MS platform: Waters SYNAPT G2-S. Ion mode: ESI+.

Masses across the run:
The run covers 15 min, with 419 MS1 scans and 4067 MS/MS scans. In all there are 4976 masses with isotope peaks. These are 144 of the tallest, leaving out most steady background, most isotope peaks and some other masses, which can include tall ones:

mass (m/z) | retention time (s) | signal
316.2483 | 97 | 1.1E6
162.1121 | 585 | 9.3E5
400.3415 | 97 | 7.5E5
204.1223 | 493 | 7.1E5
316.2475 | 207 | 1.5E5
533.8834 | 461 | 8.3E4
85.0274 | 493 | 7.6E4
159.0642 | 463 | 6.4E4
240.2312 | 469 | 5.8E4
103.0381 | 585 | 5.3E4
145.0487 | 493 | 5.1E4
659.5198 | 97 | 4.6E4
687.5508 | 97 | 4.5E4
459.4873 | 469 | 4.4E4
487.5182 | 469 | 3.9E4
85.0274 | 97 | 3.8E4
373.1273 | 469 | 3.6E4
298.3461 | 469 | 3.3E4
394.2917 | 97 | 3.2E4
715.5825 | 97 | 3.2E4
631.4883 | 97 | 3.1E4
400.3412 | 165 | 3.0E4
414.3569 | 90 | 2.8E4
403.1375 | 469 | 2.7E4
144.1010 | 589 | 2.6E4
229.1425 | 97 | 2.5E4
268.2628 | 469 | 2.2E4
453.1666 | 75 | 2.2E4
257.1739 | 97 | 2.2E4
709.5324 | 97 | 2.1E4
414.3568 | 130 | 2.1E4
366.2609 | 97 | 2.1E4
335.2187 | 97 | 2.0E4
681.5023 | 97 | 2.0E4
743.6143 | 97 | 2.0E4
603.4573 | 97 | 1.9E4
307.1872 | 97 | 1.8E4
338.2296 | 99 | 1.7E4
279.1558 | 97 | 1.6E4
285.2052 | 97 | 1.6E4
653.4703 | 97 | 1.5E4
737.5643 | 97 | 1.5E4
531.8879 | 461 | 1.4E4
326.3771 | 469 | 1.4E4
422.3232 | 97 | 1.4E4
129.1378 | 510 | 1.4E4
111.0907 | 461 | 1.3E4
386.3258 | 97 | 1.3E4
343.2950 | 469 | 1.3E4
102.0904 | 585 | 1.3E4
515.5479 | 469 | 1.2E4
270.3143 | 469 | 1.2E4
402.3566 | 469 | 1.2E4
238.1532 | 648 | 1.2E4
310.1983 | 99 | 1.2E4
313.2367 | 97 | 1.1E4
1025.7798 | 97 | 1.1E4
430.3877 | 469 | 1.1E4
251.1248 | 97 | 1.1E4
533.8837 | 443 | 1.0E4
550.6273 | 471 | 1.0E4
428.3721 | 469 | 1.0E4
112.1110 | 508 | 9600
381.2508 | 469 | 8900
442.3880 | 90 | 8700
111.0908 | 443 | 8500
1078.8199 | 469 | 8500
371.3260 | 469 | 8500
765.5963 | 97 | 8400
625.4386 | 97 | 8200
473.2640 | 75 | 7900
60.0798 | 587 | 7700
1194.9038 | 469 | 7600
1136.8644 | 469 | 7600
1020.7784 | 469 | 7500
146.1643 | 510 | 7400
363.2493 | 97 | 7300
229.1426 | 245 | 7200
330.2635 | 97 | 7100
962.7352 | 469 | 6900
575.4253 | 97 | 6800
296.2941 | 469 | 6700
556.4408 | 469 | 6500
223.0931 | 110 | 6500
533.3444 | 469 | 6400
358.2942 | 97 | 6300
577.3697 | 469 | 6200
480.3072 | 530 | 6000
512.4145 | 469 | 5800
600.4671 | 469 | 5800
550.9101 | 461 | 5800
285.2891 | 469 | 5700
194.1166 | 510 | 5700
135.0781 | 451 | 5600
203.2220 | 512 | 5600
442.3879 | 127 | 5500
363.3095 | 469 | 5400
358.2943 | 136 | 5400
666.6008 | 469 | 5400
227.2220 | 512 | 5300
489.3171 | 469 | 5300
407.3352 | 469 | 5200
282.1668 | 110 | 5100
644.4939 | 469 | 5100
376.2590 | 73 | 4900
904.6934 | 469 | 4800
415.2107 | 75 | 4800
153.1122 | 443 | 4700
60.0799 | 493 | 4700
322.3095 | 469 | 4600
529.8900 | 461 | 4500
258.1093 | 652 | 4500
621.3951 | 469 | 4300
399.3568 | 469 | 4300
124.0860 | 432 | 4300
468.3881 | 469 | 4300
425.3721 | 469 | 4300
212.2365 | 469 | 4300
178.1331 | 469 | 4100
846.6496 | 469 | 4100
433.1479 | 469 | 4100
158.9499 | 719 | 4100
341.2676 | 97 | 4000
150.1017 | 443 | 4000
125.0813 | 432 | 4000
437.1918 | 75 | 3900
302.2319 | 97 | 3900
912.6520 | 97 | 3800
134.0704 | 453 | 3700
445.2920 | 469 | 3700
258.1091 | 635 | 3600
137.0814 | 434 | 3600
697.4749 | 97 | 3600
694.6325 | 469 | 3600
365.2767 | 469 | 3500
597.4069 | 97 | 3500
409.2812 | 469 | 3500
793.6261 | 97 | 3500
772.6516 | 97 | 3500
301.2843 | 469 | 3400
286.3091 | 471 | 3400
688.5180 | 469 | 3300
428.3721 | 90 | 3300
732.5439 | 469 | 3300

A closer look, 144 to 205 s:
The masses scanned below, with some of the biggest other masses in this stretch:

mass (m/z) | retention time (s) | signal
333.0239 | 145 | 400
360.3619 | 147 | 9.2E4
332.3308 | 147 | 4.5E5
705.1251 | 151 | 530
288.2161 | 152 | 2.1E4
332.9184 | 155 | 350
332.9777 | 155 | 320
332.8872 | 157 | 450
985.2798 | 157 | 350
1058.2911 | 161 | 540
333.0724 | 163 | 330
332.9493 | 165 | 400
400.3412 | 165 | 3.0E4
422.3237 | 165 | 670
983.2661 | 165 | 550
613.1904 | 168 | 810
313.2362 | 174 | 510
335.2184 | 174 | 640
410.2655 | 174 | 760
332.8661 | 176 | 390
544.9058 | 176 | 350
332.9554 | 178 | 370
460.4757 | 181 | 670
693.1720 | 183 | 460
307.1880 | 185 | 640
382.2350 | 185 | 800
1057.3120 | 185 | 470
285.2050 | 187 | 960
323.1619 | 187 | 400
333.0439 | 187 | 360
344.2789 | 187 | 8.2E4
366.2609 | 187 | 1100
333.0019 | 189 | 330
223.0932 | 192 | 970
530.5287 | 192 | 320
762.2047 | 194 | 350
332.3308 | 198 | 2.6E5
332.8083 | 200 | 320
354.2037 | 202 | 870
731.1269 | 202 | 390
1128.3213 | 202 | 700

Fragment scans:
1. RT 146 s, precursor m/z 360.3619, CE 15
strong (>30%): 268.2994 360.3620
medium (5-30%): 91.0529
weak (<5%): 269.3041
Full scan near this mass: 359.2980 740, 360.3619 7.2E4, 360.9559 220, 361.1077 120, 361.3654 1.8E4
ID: [M]+ of C25H46N: Cetalkonium, CCCCCCCCCCCCCCCC[N+](C)(C)Cc1ccccc1, or an isomer much like it. Estimated probability 0.96. Class: Benzene and substituted derivatives.
Chance of each structure for C25H46N [M]+: Cetalkonium, CCCCCCCCCCCCCCCC[N+](C)(C)Cc1ccccc1 0.48; none of these 0.52
Fragment ions: 360.3620 C25H46N+ (precursor); 268.2994 C18H38N+ (loss of C7H8); 91.0529 C7H7+

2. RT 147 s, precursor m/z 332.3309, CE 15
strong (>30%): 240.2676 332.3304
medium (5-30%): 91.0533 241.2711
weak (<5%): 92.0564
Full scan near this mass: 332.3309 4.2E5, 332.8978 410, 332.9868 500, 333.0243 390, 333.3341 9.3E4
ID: [M]+ of C23H42N: Benzyl-dimethyl-tetradecylammonium, CCCCCCCCCCCCCC[N+](C)(C)Cc1ccccc1, or an isomer much like it. Estimated probability 0.96.
Chance of each structure for C23H42N [M]+: Benzyl-dimethyl-tetradecylammonium, CCCCCCCCCCCCCC[N+](C)(C)Cc1ccccc1 0.48; none of these 0.52
Fragment ions: 332.3304 C23H42N+ (precursor); 240.2676 C16H34N+ (loss of C7H8); 91.0533 C7H7+

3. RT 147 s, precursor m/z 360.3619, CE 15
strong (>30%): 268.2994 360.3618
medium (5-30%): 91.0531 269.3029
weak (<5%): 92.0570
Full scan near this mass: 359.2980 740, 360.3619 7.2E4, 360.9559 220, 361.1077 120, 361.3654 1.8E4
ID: [M]+ of C25H46N: Cetalkonium, CCCCCCCCCCCCCCCC[N+](C)(C)Cc1ccccc1, or an isomer much like it. Estimated probability 0.96.
Chance of each structure for C25H46N [M]+: Cetalkonium, CCCCCCCCCCCCCCCC[N+](C)(C)Cc1ccccc1 0.48; none of these 0.52
Fragment ions: 360.3618 C25H46N+ (precursor); 268.2994 C18H38N+ (loss of C7H8); 91.0531 C7H7+

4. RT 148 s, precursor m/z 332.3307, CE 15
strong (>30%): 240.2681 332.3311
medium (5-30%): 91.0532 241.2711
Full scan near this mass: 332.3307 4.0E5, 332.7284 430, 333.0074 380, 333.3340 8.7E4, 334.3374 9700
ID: [M]+ of C23H42N: Benzyl-dimethyl-tetradecylammonium, CCCCCCCCCCCCCC[N+](C)(C)Cc1ccccc1, or an isomer much like it. Estimated probability 0.96. Class: Benzene and substituted derivatives.
Chance of each structure for C23H42N [M]+: Benzyl-dimethyl-tetradecylammonium, CCCCCCCCCCCCCC[N+](C)(C)Cc1ccccc1 0.48; none of these 0.52
Fragment ions: 332.3311 C23H42N+ (precursor); 240.2681 C16H34N+ (loss of C7H8); 91.0532 C7H7+

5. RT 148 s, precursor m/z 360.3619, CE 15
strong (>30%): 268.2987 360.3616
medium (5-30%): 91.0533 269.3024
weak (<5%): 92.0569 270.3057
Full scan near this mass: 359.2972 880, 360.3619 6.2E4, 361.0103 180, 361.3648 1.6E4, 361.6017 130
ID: [M]+ of C25H46N: Cetalkonium, CCCCCCCCCCCCCCCC[N+](C)(C)Cc1ccccc1, or an isomer much like it. Estimated probability 0.96.
Chance of each structure for C25H46N [M]+: Cetalkonium, CCCCCCCCCCCCCCCC[N+](C)(C)Cc1ccccc1 0.48; none of these 0.52
Fragment ions: 360.3616 C25H46N+ (precursor); 268.2987 C18H38N+ (loss of C7H8); 91.0533 C7H7+

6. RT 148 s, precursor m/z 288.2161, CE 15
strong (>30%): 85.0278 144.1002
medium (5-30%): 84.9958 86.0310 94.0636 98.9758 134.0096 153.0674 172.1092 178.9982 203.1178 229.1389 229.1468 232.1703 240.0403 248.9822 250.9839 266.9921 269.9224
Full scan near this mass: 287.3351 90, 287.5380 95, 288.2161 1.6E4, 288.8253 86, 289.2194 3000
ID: The ion is C15H30NO4+. Estimated probability 0.95.
Fragment ions: 144.1002 C7H14NO2+ (loss of C8H16O2); 94.0636 C6H8N+; 85.0278 C4H5O2+

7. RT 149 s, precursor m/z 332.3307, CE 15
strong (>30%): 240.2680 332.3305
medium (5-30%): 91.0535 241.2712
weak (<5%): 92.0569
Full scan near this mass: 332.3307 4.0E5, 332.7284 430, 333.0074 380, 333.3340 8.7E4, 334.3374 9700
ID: [M]+ of C23H42N: Benzyl-dimethyl-tetradecylammonium, CCCCCCCCCCCCCC[N+](C)(C)Cc1ccccc1, or an isomer much like it. Estimated probability 0.96.
Chance of each structure for C23H42N [M]+: Benzyl-dimethyl-tetradecylammonium, CCCCCCCCCCCCCC[N+](C)(C)Cc1ccccc1 0.48; none of these 0.52
Fragment ions: 332.3305 C23H42N+ (precursor); 240.2680 C16H34N+ (loss of C7H8); 91.0535 C7H7+

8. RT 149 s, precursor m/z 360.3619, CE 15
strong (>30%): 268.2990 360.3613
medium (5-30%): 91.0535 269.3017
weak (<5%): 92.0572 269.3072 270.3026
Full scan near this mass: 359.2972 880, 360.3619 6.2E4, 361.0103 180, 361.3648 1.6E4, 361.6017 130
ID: [M]+ of C25H46N: Cetalkonium, CCCCCCCCCCCCCCCC[N+](C)(C)Cc1ccccc1, or an isomer much like it. Estimated probability 0.96. Class: Benzene and substituted derivatives.
Chance of each structure for C25H46N [M]+: Cetalkonium, CCCCCCCCCCCCCCCC[N+](C)(C)Cc1ccccc1 0.48; none of these 0.52
Fragment ions: 360.3613 C25H46N+ (precursor); 268.2990 C18H38N+ (loss of C7H8); 91.0535 C7H7+

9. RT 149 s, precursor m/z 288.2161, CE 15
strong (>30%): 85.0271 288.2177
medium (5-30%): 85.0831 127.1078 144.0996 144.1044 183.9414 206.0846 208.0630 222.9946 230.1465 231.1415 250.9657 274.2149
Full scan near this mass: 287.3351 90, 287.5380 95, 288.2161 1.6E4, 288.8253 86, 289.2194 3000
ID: The ion is C15H30NO4+. Estimated probability 0.94. Class: Fatty Acyls.
Fragment ions: 288.2177 C15H30NO4+ (precursor); 144.0996 C7H14NO2+ (loss of C8H16O2); 85.0271 C4H5O2+

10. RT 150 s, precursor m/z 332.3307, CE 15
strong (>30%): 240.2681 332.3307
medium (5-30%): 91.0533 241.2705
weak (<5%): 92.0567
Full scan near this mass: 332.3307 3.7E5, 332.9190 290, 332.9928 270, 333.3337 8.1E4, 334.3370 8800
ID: [M]+ of C23H42N: Benzyl-dimethyl-tetradecylammonium, CCCCCCCCCCCCCC[N+](C)(C)Cc1ccccc1, or an isomer much like it. Estimated probability 0.96. Class: Benzene and substituted derivatives.
Chance of each structure for C23H42N [M]+: Benzyl-dimethyl-tetradecylammonium, CCCCCCCCCCCCCC[N+](C)(C)Cc1ccccc1 0.48; none of these 0.52
Fragment ions: 332.3307 C23H42N+ (precursor); 240.2681 C16H34N+ (loss of C7H8); 91.0533 C7H7+

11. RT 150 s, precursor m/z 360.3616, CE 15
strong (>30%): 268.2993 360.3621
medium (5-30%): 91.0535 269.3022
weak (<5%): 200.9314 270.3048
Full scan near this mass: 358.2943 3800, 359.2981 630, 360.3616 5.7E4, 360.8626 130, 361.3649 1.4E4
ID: [M]+ of C25H46N: Cetalkonium, CCCCCCCCCCCCCCCC[N+](C)(C)Cc1ccccc1, or an isomer much like it. Estimated probability 0.96.
Chance of each structure for C25H46N [M]+: Cetalkonium, CCCCCCCCCCCCCCCC[N+](C)(C)Cc1ccccc1 0.48; none of these 0.52
Fragment ions: 360.3621 C25H46N+ (precursor); 268.2993 C18H38N+ (loss of C7H8); 91.0535 C7H7+

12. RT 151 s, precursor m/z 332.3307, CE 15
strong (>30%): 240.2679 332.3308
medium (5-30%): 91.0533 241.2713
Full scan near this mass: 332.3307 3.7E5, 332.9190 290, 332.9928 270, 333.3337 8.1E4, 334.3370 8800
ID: [M]+ of C23H42N: Benzyl-dimethyl-tetradecylammonium, CCCCCCCCCCCCCC[N+](C)(C)Cc1ccccc1, or an isomer much like it. Estimated probability 0.96. Class: Benzene and substituted derivatives.
Chance of each structure for C23H42N [M]+: Benzyl-dimethyl-tetradecylammonium, CCCCCCCCCCCCCC[N+](C)(C)Cc1ccccc1 0.48; none of these 0.52
Fragment ions: 332.3308 C23H42N+ (precursor); 240.2679 C16H34N+ (loss of C7H8); 91.0533 C7H7+

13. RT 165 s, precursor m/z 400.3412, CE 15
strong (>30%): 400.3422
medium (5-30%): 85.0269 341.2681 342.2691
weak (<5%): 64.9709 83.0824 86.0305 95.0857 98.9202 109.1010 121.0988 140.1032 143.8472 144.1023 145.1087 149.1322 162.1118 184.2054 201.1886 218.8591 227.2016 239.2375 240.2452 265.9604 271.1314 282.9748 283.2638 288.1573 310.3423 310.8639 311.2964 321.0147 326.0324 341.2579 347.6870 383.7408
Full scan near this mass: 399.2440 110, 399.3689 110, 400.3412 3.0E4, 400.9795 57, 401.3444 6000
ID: Level 3: CAR 16:0 | C23H45NO4 | [M+H]+.
Fragment ions: 400.3422 C23H46NO4+ (precursor); 341.2681 C20H37O4+ (loss of C3H9N); 310.3423 C21H44N+ (loss of C2H2O4); 283.2638 C18H35O2+ (loss of C5H11NO2); 239.2375 C16H31O+ (loss of C7H15NO3); 227.2016 C14H27O2+ (loss of C9H19NO2); 162.1118 C7H16NO3+; 149.1322 C11H17+; 144.1023 C7H14NO2+; 109.1010 C8H13+; 95.0857 C7H11+; 85.0269 C4H5O2+

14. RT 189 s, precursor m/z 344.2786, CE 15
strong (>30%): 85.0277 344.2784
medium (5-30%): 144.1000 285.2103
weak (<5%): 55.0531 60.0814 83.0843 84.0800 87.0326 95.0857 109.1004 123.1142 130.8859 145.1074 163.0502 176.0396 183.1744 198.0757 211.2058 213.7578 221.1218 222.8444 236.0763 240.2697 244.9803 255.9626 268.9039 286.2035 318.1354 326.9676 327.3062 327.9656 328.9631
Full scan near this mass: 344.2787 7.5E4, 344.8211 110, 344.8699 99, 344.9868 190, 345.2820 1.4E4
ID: [M+H]+ of C19H37NO4. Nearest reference: CAR 12:0; the fit is partial.
Fragment ions: 344.2784 C19H38NO4+ (precursor); 183.1744 C12H23O+ (loss of C7H15NO3); 144.1000 C7H14NO2+; 109.1004 C8H13+; 95.0857 C7H11+; 85.0277 C4H5O2+; 60.0814 C3H10N+

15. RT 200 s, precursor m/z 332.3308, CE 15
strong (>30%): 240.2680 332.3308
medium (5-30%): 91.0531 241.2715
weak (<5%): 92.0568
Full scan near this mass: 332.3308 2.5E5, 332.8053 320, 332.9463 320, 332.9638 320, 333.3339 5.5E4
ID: [M]+ of C23H42N: Benzyl-dimethyl-tetradecylammonium, CCCCCCCCCCCCCC[N+](C)(C)Cc1ccccc1, or an isomer much like it. Estimated probability 0.96.
Chance of each structure for C23H42N [M]+: Benzyl-dimethyl-tetradecylammonium, CCCCCCCCCCCCCC[N+](C)(C)Cc1ccccc1 0.48; none of these 0.52
Fragment ions: 332.3308 C23H42N+ (precursor); 240.2680 C16H34N+ (loss of C7H8); 91.0531 C7H7+

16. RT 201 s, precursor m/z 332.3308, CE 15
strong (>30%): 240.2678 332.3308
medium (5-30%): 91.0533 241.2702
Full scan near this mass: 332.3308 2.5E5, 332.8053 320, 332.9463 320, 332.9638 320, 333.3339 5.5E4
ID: [M]+ of C23H42N: Benzyl-dimethyl-tetradecylammonium, CCCCCCCCCCCCCC[N+](C)(C)Cc1ccccc1, or an isomer much like it. Estimated probability 0.96. Class: Benzene and substituted derivatives.
Chance of each structure for C23H42N [M]+: Benzyl-dimethyl-tetradecylammonium, CCCCCCCCCCCCCC[N+](C)(C)Cc1ccccc1 0.48; none of these 0.52
Fragment ions: 332.3308 C23H42N+ (precursor); 240.2678 C16H34N+ (loss of C7H8); 91.0533 C7H7+

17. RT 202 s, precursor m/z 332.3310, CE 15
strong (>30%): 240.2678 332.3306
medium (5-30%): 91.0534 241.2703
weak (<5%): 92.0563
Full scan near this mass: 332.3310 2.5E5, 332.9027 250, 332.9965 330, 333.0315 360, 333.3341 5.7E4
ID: [M]+ of C23H42N: Benzyl-dimethyl-tetradecylammonium, CCCCCCCCCCCCCC[N+](C)(C)Cc1ccccc1, or an isomer much like it. Estimated probability 0.96. Class: Benzene and substituted derivatives.
Chance of each structure for C23H42N [M]+: Benzyl-dimethyl-tetradecylammonium, CCCCCCCCCCCCCC[N+](C)(C)Cc1ccccc1 0.48; none of these 0.52
Fragment ions: 332.3306 C23H42N+ (precursor); 240.2678 C16H34N+ (loss of C7H8); 91.0534 C7H7+

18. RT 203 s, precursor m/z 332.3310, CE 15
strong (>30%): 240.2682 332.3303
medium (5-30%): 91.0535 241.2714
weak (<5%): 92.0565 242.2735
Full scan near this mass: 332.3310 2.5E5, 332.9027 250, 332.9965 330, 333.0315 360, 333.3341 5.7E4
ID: [M]+ of C23H42N: Benzyl-dimethyl-tetradecylammonium, CCCCCCCCCCCCCC[N+](C)(C)Cc1ccccc1, or an isomer much like it. Estimated probability 0.96.
Chance of each structure for C23H42N [M]+: Benzyl-dimethyl-tetradecylammonium, CCCCCCCCCCCCCC[N+](C)(C)Cc1ccccc1 0.48; none of these 0.52
Fragment ions: 332.3303 C23H42N+ (precursor); 240.2682 C16H34N+ (loss of C7H8); 91.0535 C7H7+

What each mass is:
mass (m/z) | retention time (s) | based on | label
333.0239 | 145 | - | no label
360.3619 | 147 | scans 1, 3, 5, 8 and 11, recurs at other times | Cetalkonium or an isomer, C25H46N [M]+, usually a lab contaminant (perhaps background, or a peak's tail)
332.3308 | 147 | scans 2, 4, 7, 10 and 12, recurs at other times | Benzyl-dimethyl-tetradecylammonium or an isomer, C23H42N [M]+, usually a lab contaminant (perhaps background, or a peak's tail)
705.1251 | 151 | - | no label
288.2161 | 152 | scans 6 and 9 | C15H30NO4+
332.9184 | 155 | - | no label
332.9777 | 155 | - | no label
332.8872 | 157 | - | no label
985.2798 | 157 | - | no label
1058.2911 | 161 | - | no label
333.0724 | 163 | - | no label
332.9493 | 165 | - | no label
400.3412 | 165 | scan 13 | CAR 16:0, C23H45NO4 [M+H]+
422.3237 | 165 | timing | probably [M+Na]+ of the molecule that gives 400.3412 (CAR 16:0)
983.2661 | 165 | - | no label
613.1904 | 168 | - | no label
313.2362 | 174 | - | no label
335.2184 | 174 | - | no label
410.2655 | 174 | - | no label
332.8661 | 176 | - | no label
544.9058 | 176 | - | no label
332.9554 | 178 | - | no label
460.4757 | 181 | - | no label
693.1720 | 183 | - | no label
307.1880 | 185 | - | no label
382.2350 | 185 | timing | probably [M+K]+ of the molecule that gives 344.2789 (tentatively CAR 12:0 or an isomer)
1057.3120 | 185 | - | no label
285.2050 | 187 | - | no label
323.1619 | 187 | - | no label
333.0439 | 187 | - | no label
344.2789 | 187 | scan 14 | tentatively CAR 12:0 or an isomer, C19H37NO4 [M+H]+
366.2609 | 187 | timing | probably [M+Na]+ of the molecule that gives 344.2789 (tentatively CAR 12:0 or an isomer)
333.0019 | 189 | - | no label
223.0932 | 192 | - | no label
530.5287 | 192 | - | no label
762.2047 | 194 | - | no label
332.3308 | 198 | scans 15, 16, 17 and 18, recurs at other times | Benzyl-dimethyl-tetradecylammonium or an isomer, C23H42N [M]+, usually a lab contaminant (perhaps background, or a peak's tail)
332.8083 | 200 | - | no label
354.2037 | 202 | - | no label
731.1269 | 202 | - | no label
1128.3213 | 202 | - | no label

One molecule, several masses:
- At 165 s, 2 masses probably come from one molecule, CAR 16:0 (C23H45NO4): 400.3412 [M+H]+ and 422.3237 [M+Na]+.
- At 187 s, 3 masses probably come from one molecule, tentatively CAR 12:0 or an isomer (C19H37NO4): 344.2789 [M+H]+, 366.2609 [M+Na]+ and 382.2350 [M+K]+.